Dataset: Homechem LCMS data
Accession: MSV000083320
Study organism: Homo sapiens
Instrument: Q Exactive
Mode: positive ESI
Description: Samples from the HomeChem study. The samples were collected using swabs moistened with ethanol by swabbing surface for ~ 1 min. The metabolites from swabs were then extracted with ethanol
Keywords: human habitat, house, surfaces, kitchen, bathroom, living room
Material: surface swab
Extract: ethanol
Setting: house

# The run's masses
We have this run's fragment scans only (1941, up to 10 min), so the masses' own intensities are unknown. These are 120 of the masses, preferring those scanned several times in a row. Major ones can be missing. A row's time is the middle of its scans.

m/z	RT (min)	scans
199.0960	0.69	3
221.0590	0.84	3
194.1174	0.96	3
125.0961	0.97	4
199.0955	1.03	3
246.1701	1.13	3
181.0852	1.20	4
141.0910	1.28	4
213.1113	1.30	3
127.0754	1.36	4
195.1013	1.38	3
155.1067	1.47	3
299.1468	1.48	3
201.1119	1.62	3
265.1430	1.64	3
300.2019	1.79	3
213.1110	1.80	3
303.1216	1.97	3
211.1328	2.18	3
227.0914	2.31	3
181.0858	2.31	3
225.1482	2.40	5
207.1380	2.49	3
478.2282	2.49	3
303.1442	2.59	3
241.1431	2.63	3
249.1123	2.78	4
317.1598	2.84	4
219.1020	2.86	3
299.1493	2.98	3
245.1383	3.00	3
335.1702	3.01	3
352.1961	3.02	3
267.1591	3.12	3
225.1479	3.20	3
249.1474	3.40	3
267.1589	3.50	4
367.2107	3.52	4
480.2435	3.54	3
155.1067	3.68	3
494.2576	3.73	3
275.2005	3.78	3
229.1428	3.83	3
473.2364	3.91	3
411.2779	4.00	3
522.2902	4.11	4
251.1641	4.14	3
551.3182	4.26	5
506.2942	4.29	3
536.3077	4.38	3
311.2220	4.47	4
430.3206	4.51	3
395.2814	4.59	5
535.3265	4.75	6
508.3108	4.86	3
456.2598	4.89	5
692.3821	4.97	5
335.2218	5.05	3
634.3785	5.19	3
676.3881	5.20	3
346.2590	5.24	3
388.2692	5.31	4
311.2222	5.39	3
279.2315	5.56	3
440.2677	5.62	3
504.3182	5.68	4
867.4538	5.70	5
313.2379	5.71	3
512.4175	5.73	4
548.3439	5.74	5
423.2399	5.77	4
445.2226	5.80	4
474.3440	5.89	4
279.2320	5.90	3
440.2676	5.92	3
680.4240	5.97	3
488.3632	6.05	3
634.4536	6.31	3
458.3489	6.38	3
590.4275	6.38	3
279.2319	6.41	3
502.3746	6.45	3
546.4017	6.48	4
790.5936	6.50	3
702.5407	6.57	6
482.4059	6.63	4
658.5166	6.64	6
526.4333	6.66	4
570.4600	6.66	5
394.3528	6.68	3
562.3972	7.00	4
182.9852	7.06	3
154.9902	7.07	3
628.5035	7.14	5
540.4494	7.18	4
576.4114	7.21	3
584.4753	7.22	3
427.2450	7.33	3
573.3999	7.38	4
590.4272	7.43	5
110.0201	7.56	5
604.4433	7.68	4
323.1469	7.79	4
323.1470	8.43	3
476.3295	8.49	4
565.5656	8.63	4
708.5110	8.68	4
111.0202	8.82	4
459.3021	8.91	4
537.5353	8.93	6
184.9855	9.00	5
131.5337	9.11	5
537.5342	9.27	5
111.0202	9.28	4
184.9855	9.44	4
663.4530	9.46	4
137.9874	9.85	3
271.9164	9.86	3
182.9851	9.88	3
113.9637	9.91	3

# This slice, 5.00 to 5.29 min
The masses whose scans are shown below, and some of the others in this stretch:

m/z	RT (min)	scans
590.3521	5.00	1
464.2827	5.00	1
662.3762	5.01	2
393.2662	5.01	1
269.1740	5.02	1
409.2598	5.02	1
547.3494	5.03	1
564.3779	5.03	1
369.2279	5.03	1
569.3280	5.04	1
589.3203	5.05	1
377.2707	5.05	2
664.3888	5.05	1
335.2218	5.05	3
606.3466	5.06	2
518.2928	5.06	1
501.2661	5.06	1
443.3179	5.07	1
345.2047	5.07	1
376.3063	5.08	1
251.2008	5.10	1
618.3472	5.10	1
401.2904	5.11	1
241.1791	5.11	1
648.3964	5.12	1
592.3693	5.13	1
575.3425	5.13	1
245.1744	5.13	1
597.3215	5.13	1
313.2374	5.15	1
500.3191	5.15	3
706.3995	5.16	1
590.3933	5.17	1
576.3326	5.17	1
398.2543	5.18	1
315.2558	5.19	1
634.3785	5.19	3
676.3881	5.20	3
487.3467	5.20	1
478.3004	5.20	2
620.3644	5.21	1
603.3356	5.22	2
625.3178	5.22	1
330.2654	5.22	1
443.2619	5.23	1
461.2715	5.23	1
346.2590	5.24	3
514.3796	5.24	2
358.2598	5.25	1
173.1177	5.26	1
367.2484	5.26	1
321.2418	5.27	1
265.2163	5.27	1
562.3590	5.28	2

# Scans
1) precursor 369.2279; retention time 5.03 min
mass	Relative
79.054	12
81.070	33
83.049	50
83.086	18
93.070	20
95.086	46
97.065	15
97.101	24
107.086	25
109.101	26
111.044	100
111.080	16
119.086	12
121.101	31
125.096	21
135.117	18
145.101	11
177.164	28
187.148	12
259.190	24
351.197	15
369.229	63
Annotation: Best ion formula, uncertain: C20H33O6+. Another ion of the same compound would help confirm this.
Assigned peaks: 79.054: C6H7+ | 81.070: C6H9+ | 83.049: C5H7O+ | 83.086: C6H11+ | 93.070: C7H9+ | 95.086: C7H11+ | 97.065: C6H9O+ | 97.101: C7H13+ | 107.086: C8H11+ | 109.101: C8H13+ | 111.044: C6H7O2+ | 111.080: C7H11O+ | 119.086: C9H11+ | 135.117: C10H15+ | 145.101: C11H13+ | 177.164: C13H21+ | 187.148: C14H19+ | 259.190: C14H27O4+ | 369.229: C20H33O6+ (precursor)

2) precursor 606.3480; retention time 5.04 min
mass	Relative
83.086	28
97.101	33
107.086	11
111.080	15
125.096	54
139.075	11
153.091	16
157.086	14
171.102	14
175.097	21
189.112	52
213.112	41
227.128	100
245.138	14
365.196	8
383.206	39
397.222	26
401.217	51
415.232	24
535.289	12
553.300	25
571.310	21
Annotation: Best ion formula, uncertain: C29H52NO12+.
Assigned peaks: 83.086: C6H11+ | 97.101: C7H13+ | 107.086: C8H11+ | 111.080: C7H11O+ | 139.075: C8H11O2+ | 153.091: C9H13O2+ | 157.086: C8H13O3+ | 171.102: C9H15O3+ | 175.097: C8H15O4+ | 189.112: C9H17O4+ | 213.112: C11H17O4+ | 227.128: C12H19O4+ | 245.138: C12H21O5+ | 383.206: C20H31O7+ | 397.222: C21H33O7+ | 401.217: C20H33O8+ | 415.232: C21H35O8+ | 535.289: C29H43O9+ | 553.300: C29H45O10+ (loss of 2 H2O + NH3) | 571.310: C29H47O11+ (loss of H2O + NH3)

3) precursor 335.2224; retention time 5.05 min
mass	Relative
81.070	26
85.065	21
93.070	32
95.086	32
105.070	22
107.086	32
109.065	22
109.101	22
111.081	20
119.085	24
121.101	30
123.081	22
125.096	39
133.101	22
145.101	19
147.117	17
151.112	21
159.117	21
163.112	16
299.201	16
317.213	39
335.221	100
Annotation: Composition C20H31O4+; not identified further.
Assigned peaks: 81.070: C6H9+ | 85.065: C5H9O+ | 93.070: C7H9+ | 95.086: C7H11+ | 105.070: C8H9+ | 107.086: C8H11+ | 109.065: C7H9O+ | 109.101: C8H13+ | 111.081: C7H11O+ | 119.085: C9H11+ | 133.101: C10H13+ | 145.101: C11H13+ | 147.117: C11H15+ | 151.112: C10H15O+ | 159.117: C12H15+ | 163.112: C11H15O+ | 299.201: C20H27O2+ (loss of 2 H2O) | 335.221: C20H31O4+ (precursor)

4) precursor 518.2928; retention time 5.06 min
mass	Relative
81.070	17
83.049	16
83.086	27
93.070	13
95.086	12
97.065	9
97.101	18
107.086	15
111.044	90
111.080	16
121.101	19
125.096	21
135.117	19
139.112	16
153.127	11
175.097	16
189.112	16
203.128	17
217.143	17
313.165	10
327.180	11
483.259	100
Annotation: Low-mass fragments fit 153.127 C10H17O+, 139.112 C9H15O+, 135.117 C10H15+, 111.080 C7H11O+, 111.044 C6H7O2+, 107.086 C8H11+, 97.101 C7H13+, 97.065 C6H9O+, 95.086 C7H11+, 93.070 C7H9+, 83.086 C6H11+, 83.049 C5H7O+, 81.070 C6H9+. No confident formula. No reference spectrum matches.

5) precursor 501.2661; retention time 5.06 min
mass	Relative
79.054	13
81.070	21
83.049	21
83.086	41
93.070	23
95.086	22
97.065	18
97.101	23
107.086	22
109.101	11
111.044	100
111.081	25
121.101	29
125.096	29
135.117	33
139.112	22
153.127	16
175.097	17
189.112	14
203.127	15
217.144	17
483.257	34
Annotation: Low-mass fragments fit 153.127 C10H17O+, 139.112 C9H15O+, 135.117 C10H15+, 111.081 C7H11O+, 111.044 C6H7O2+, 109.101 C8H13+, 107.086 C8H11+, 97.101 C7H13+, 97.065 C6H9O+, 95.086 C7H11+, 93.070 C7H9+, 83.086 C6H11+, 83.049 C5H7O+, 81.070 C6H9+, 79.054 C6H7+. Candidate ion formulas, none certain: C29H41O5S+, score 0.11; C23H42NaO10+, score 0.10. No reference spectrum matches.

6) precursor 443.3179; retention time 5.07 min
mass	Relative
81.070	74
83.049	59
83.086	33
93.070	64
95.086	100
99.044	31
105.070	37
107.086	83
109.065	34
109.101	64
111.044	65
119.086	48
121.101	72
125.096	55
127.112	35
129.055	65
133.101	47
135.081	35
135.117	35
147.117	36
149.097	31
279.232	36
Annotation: Low-mass fragments fit 149.097 C10H13O+, 147.117 C11H15+, 135.117 C10H15+, 133.101 C10H13+, 129.055 C6H9O3+, 127.112 C8H15O+, 119.086 C9H11+, 111.044 C6H7O2+, 109.101 C8H13+, 109.065 C7H9O+, 107.086 C8H11+, 105.070 C8H9+, 99.044 C5H7O2+, 95.086 C7H11+, 93.070 C7H9+, 83.086 C6H11+, 83.049 C5H7O+, 81.070 C6H9+. Candidate ion formulas, none certain: C25H47O4S+, score 0.10. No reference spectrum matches.

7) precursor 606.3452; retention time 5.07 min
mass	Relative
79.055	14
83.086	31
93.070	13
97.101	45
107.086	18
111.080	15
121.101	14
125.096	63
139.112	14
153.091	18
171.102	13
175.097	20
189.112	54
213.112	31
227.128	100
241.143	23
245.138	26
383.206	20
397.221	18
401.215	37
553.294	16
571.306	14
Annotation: Low-mass fragments fit 171.102 C9H15O3+, 153.091 C9H13O2+, 139.112 C9H15O+, 111.080 C7H11O+, 107.086 C8H11+, 97.101 C7H13+, 93.070 C7H9+, 83.086 C6H11+, 79.055 C6H7+. No confident formula. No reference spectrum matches.

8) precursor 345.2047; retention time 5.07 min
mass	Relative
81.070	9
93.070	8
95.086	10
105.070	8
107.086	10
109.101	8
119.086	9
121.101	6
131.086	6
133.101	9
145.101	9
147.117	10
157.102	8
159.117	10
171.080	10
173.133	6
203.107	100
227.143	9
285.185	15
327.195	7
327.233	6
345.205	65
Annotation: Ion C21H29O4+, likely [M+H]+ of C21H28O4; structure open. Class: Prenol lipids.
Assigned peaks: 81.070: C6H9+ | 93.070: C7H9+ | 95.086: C7H11+ | 105.070: C8H9+ | 107.086: C8H11+ | 109.101: C8H13+ | 119.086: C9H11+ | 131.086: C10H11+ | 133.101: C10H13+ | 145.101: C11H13+ | 147.117: C11H15+ | 157.102: C12H13+ | 159.117: C12H15+ | 171.080: C12H11O+ | 173.133: C13H17+ | 203.107: C13H15O2+ | 227.143: C16H19O+ | 285.185: C19H25O2+ (loss of C2H4O2) | 327.195: C21H27O3+ (loss of H2O) | 345.205: C21H29O4+ (precursor)
Possible structures for C21H28O4 [M+H]+ (probability): Methyl 15-hydroxy-7-oxodehydroabietate, COC(=O)C1(C)CCCC2(C)c3ccc(C(C)(C)O)cc3C(=O)CC12 (0.28) | COC(=O)C1(C)CCCC2(C)c3cc(OC)c(C(C)=O)cc3CCC12 (0.10) | none of these (0.62)

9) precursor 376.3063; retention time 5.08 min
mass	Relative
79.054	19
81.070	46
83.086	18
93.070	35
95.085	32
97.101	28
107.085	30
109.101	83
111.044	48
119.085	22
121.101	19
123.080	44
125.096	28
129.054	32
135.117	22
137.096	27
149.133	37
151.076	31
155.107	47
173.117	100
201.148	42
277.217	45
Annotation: Ion C20H42NO5+, likely [M+NH4]+ of C20H38O5; structure open.
Assigned peaks: 79.054: C6H7+ | 81.070: C6H9+ | 83.086: C6H11+ | 93.070: C7H9+ | 95.085: C7H11+ | 97.101: C7H13+ | 107.085: C8H11+ | 109.101: C8H13+ | 111.044: C6H7O2+ | 119.085: C9H11+ | 129.054: C6H9O3+ | 135.117: C10H15+ | 137.096: C9H13O+ | 149.133: C11H17+ | 151.076: C9H11O2+ | 155.107: C9H15O2+ | 173.117: C9H17O3+ | 201.148: C11H21O3+ | 277.217: C18H29O2+

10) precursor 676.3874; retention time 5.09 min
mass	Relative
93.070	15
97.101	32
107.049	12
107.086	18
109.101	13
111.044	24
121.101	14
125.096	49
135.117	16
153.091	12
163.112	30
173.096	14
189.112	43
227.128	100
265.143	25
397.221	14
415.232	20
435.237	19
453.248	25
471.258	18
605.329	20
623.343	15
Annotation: Low-mass fragments fit 163.112 C11H15O+, 153.091 C9H13O2+, 135.117 C10H15+, 111.044 C6H7O2+, 109.101 C8H13+, 107.086 C8H11+, 107.049 C7H7O+, 97.101 C7H13+, 93.070 C7H9+. No confident formula. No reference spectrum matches.

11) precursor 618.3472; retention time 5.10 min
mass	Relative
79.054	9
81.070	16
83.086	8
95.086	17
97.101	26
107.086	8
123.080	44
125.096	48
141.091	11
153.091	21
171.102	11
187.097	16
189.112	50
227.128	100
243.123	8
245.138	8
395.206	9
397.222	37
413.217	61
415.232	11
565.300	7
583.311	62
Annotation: Low-mass fragments fit 171.102 C9H15O3+, 153.091 C9H13O2+, 141.091 C8H13O2+, 107.086 C8H11+, 97.101 C7H13+, 95.086 C7H11+, 83.086 C6H11+, 81.070 C6H9+, 79.054 C6H7+. Candidate ion formulas, none certain: C30H52NO12+, score 0.23. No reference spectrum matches.

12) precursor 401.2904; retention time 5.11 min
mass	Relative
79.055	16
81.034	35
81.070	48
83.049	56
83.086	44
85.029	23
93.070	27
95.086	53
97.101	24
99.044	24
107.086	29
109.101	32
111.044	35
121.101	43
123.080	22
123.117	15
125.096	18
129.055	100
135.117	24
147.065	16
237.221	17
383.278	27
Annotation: Ion C22H41O6+, likely [M+H]+ of C22H40O6; structure open.
Assigned peaks: 79.055: C6H7+ | 81.034: C5H5O+ | 81.070: C6H9+ | 83.049: C5H7O+ | 83.086: C6H11+ | 85.029: C4H5O2+ | 93.070: C7H9+ | 95.086: C7H11+ | 97.101: C7H13+ | 99.044: C5H7O2+ | 107.086: C8H11+ | 109.101: C8H13+ | 111.044: C6H7O2+ | 123.117: C9H15+ | 129.055: C6H9O3+ | 135.117: C10H15+ | 147.065: C6H11O4+ | 237.221: C16H29O+ | 383.278: C22H39O5+ (loss of H2O)
Possible structures for C22H40O6 [M+H]+ (probability): CCCCCCC=CCCCCCCCC(=O)OCC(O)C1OCC(O)C1O (0.13) | CCCCCCC=CCCCCCCCC(=O)OC(CO)C1OCC(O)C1O (0.07) | none of these (0.80)

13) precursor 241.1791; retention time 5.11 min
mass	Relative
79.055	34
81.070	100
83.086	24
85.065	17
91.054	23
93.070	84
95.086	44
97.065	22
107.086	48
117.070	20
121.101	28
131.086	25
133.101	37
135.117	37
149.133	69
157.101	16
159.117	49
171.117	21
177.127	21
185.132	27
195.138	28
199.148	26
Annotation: Tentatively the lipid FA 12:2;O ethyl ester (C14H24O3, [M+H]+).
Assigned peaks: 79.055: C6H7+ | 81.070: C6H9+ | 83.086: C6H11+ | 85.065: C5H9O+ | 91.054: C7H7+ | 93.070: C7H9+ | 95.086: C7H11+ | 97.065: C6H9O+ | 107.086: C8H11+ | 117.070: C9H9+ | 131.086: C10H11+ | 135.117: C10H15+ | 149.133: C11H17+ (loss of C3H8O3) | 157.101: C12H13+ | 159.117: C12H15+ | 171.117: C13H15+ | 177.127: C12H17O+ | 195.138: C12H19O2+ (loss of C2H6O)

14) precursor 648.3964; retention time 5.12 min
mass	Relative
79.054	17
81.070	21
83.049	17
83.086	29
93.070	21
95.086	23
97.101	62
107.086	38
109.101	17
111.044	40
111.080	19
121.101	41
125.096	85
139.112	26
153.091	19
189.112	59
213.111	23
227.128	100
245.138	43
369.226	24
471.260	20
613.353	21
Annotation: Ion C32H58NO12+, likely [M+NH4]+ of C32H54O12; structure open.
Assigned peaks: 79.054: C6H7+ | 81.070: C6H9+ | 83.049: C5H7O+ | 83.086: C6H11+ | 93.070: C7H9+ | 95.086: C7H11+ | 97.101: C7H13+ | 107.086: C8H11+ | 109.101: C8H13+ | 111.044: C6H7O2+ | 111.080: C7H11O+ | 139.112: C9H15O+ | 153.091: C9H13O2+ | 189.112: C9H17O4+ | 227.128: C12H19O4+ | 245.138: C12H21O5+ | 369.226: C20H33O6+ | 471.260: C24H39O9+

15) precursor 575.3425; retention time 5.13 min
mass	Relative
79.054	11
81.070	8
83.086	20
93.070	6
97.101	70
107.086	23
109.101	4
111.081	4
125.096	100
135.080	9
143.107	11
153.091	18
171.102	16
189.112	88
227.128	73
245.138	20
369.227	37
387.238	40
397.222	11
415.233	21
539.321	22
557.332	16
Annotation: Best ion formula, uncertain: C29H51O11+.
Assigned peaks: 79.054: C6H7+ | 81.070: C6H9+ | 83.086: C6H11+ | 93.070: C7H9+ | 97.101: C7H13+ | 107.086: C8H11+ | 109.101: C8H13+ | 143.107: C8H15O2+ | 153.091: C9H13O2+ | 171.102: C9H15O3+ | 189.112: C9H17O4+ | 227.128: C12H19O4+ | 245.138: C12H21O5+ | 369.227: C20H33O6+ | 387.238: C20H35O7+ | 397.222: C21H33O7+ | 415.233: C21H35O8+ | 539.321: C29H47O9+ (loss of 2 H2O) | 557.332: C29H49O10+ (loss of H2O)

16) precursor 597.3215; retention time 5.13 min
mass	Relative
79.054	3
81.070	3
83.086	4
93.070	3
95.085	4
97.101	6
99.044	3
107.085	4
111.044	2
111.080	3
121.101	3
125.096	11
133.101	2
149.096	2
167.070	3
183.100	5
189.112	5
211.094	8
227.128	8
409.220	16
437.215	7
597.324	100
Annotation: Low-mass fragments fit 167.070 C9H11O3+, 149.096 C10H13O+, 133.101 C10H13+, 111.080 C7H11O+, 111.044 C6H7O2+, 107.085 C8H11+, 99.044 C5H7O2+, 97.101 C7H13+, 95.085 C7H11+, 93.070 C7H9+, 83.086 C6H11+, 81.070 C6H9+, 79.054 C6H7+. No confident formula. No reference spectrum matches.

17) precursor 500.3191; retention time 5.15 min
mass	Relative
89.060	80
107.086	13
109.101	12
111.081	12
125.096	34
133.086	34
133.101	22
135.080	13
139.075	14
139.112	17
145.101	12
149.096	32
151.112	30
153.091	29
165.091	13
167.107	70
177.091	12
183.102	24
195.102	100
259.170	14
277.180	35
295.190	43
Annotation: Low-mass fragments fit 167.107 C10H15O2+, 165.091 C10H13O2+, 153.091 C9H13O2+, 151.112 C10H15O+, 149.096 C10H13O+, 145.101 C11H13+, 139.112 C9H15O+, 139.075 C8H11O2+, 133.101 C10H13+, 133.086 C6H13O3+, 111.081 C7H11O+, 109.101 C8H13+, 107.086 C8H11+, 89.060 C4H9O2+. Often a marker: 133.086 (polyethylene glycol unit), 89.060 (polyethylene glycol unit); isomers are possible. No confident formula. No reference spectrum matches.

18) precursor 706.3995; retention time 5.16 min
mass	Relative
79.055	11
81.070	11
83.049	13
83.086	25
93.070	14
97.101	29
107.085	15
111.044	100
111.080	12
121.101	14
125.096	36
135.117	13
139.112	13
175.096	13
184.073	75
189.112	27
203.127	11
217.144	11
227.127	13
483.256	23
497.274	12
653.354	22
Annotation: Low-mass fragments fit 139.112 C9H15O+, 135.117 C10H15+, 111.080 C7H11O+, 111.044 C6H7O2+, 107.085 C8H11+, 97.101 C7H13+, 93.070 C7H9+, 83.086 C6H11+, 83.049 C5H7O+, 81.070 C6H9+, 79.055 C6H7+. No confident formula. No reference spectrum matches.

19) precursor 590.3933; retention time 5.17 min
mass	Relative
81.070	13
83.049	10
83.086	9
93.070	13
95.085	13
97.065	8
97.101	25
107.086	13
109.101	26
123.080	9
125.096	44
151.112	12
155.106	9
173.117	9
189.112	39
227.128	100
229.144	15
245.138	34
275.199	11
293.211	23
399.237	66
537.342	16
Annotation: Low-mass fragments fit 173.117 C9H17O3+, 155.106 C9H15O2+, 151.112 C10H15O+, 109.101 C8H13+, 107.086 C8H11+, 97.101 C7H13+, 97.065 C6H9O+, 95.085 C7H11+, 93.070 C7H9+, 83.086 C6H11+, 83.049 C5H7O+, 81.070 C6H9+. No confident formula. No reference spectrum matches.

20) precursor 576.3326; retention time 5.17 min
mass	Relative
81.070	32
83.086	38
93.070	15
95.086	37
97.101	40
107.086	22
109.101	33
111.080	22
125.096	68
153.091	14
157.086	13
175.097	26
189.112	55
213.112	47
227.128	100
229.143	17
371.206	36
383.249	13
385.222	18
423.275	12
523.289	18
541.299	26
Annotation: Low-mass fragments fit 157.086 C8H13O3+, 153.091 C9H13O2+, 111.080 C7H11O+, 109.101 C8H13+, 107.086 C8H11+, 97.101 C7H13+, 95.086 C7H11+, 93.070 C7H9+, 83.086 C6H11+, 81.070 C6H9+. No confident formula. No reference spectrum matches.

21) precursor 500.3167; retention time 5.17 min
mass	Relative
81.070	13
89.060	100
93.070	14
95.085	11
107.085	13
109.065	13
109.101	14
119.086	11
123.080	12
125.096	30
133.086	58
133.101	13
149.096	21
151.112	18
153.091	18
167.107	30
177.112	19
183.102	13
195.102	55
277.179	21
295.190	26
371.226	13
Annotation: Low-mass fragments fit 167.107 C10H15O2+, 153.091 C9H13O2+, 151.112 C10H15O+, 149.096 C10H13O+, 133.101 C10H13+, 133.086 C6H13O3+, 119.086 C9H11+, 109.101 C8H13+, 109.065 C7H9O+, 107.085 C8H11+, 95.085 C7H11+, 93.070 C7H9+, 89.060 C4H9O2+, 81.070 C6H9+. Often a marker: 133.086 (polyethylene glycol unit), 89.060 (polyethylene glycol unit); isomers are possible. No confident formula. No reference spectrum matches.

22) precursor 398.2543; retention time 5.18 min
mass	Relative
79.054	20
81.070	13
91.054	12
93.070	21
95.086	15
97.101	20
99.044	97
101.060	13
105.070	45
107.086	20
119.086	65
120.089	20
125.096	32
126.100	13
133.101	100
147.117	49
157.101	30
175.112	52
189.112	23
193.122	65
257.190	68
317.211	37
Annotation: Best ion formula, uncertain: C21H36NO6+.
Assigned peaks: 79.054: C6H7+ | 81.070: C6H9+ | 91.054: C7H7+ | 93.070: C7H9+ | 95.086: C7H11+ | 97.101: C7H13+ | 99.044: C5H7O2+ | 101.060: C5H9O2+ | 105.070: C8H9+ | 107.086: C8H11+ | 119.086: C9H11+ | 133.101: C10H13+ | 147.117: C11H15+ | 157.101: C12H13+ | 175.112: C12H15O+ | 189.112: C9H17O4+ | 193.122: C12H17O2+ | 257.190: C18H25O+ | 317.211: C20H29O3+

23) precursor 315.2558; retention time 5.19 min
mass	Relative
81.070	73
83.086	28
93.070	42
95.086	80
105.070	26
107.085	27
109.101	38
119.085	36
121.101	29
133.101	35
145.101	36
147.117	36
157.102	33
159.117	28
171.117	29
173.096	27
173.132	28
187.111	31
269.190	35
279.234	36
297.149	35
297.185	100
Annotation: Mass differences fit 2 H2O to 279.234. Low-mass fragments fit 109.101 C8H13+, 107.085 C8H11+, 105.070 C8H9+, 95.086 C7H11+, 93.070 C7H9+, 83.086 C6H11+, 81.070 C6H9+. No confident formula. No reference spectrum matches.

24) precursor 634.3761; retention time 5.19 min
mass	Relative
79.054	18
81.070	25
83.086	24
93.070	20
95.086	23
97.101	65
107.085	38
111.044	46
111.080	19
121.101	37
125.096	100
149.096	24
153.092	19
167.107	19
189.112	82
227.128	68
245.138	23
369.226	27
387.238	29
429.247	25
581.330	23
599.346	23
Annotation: Low-mass fragments fit 167.107 C10H15O2+, 149.096 C10H13O+, 111.080 C7H11O+, 111.044 C6H7O2+, 107.085 C8H11+, 97.101 C7H13+, 95.086 C7H11+, 93.070 C7H9+, 83.086 C6H11+, 81.070 C6H9+, 79.054 C6H7+. No confident formula. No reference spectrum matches.

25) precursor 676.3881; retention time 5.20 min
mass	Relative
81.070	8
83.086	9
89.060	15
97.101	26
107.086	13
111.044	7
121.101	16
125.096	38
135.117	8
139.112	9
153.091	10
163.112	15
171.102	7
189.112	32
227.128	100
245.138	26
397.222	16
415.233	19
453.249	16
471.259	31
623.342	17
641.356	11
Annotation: Low-mass fragments fit 171.102 C9H15O3+, 163.112 C11H15O+, 153.091 C9H13O2+, 139.112 C9H15O+, 135.117 C10H15+, 111.044 C6H7O2+, 107.086 C8H11+, 97.101 C7H13+, 89.060 C4H9O2+, 83.086 C6H11+, 81.070 C6H9+. Often a marker: 89.060 (polyethylene glycol unit); isomers are possible. No confident formula. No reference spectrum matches.

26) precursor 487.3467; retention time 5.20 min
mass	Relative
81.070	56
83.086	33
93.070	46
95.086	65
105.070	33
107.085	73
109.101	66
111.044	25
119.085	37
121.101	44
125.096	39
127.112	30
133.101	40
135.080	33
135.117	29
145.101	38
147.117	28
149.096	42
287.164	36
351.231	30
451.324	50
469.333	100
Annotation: Low-mass fragments fit 149.096 C10H13O+, 147.117 C11H15+, 145.101 C11H13+, 135.117 C10H15+, 133.101 C10H13+, 127.112 C8H15O+, 119.085 C9H11+, 111.044 C6H7O2+, 109.101 C8H13+, 107.085 C8H11+, 105.070 C8H9+, 95.086 C7H11+, 93.070 C7H9+, 83.086 C6H11+, 81.070 C6H9+. No confident formula. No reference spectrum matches.

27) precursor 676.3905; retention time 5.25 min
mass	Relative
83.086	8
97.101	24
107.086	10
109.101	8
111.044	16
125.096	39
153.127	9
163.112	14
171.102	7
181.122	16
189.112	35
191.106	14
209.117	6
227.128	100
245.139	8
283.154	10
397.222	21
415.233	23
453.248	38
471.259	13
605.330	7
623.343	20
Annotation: Best ion formula, uncertain: C33H58NO13+. Another ion of the same compound would help confirm this.
Assigned peaks: 83.086: C6H11+ | 97.101: C7H13+ | 107.086: C8H11+ | 109.101: C8H13+ | 111.044: C6H7O2+ | 153.127: C10H17O+ | 163.112: C11H15O+ | 171.102: C9H15O3+ | 181.122: C11H17O2+ | 189.112: C9H17O4+ | 191.106: C12H15O2+ | 209.117: C12H17O3+ | 227.128: C12H19O4+ | 245.139: C12H21O5+ | 283.154: C15H23O5+ | 397.222: C21H33O7+ | 415.233: C21H35O8+ | 453.248: C24H37O8+ | 471.259: C24H39O9+ | 623.343: C33H51O11+ (loss of 2 H2O + NH3)

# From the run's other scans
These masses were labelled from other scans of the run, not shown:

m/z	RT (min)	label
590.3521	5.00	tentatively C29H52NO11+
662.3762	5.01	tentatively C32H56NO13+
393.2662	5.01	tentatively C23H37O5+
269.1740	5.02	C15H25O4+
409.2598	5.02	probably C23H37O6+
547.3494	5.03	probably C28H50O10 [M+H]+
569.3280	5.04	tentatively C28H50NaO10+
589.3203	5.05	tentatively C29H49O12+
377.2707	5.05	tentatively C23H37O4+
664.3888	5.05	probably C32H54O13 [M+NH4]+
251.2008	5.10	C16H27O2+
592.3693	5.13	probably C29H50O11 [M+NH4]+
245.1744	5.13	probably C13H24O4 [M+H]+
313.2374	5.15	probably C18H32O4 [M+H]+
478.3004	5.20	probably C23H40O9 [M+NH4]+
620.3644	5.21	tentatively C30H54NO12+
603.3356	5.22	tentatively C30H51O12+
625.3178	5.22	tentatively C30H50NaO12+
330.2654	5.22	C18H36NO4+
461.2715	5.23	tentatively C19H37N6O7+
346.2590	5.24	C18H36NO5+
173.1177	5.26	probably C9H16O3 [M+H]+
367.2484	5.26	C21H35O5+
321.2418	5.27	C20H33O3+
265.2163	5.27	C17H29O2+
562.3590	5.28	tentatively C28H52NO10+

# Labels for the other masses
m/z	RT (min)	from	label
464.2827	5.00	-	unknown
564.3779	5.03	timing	probably [M+NH4]+ of the molecule that gives 547.3494 (C28H50O10)
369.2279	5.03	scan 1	tentatively C20H33O6+
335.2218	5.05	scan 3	C20H31O4+
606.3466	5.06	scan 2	tentatively C29H52NO12+
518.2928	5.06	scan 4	unknown
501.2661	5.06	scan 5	unknown
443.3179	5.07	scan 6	unknown
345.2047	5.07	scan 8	probably C21H28O4 [M+H]+
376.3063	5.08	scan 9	probably C20H38O5 [M+NH4]+
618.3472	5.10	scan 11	unknown
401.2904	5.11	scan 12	probably C22H40O6 [M+H]+
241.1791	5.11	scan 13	tentatively FA 12:2;O ethyl ester, C14H24O3 [M+H]+
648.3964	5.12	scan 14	probably C32H54O12 [M+NH4]+
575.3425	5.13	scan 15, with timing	probably [M+H]+ of the molecule that gives 592.3693 (C29H50O11)
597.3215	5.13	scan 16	unknown
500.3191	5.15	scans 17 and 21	unknown
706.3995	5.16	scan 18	unknown
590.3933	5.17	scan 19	unknown
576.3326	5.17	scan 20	unknown
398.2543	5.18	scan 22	tentatively C21H36NO6+
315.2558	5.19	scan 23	unknown
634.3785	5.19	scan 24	unknown
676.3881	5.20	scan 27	tentatively C33H58NO13+
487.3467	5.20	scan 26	unknown
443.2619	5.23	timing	probably [M+H-H2O]+ of the molecule that gives 478.3004 (C23H40O9)
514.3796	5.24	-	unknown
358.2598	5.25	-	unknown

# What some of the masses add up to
- At 5.03 min, 2 masses probably come from one molecule, C28H50O10: 547.3494 [M+H]+ and 564.3779 [M+NH4]+.
- At 5.13 min, 2 masses probably come from one molecule, C29H50O11: 592.3693 [M+NH4]+ and 575.3425 [M+H]+.
- At 5.20 min, 2 masses probably come from one molecule, C23H40O9: 478.3004 [M+NH4]+ and 443.2619 [M+H-H2O]+.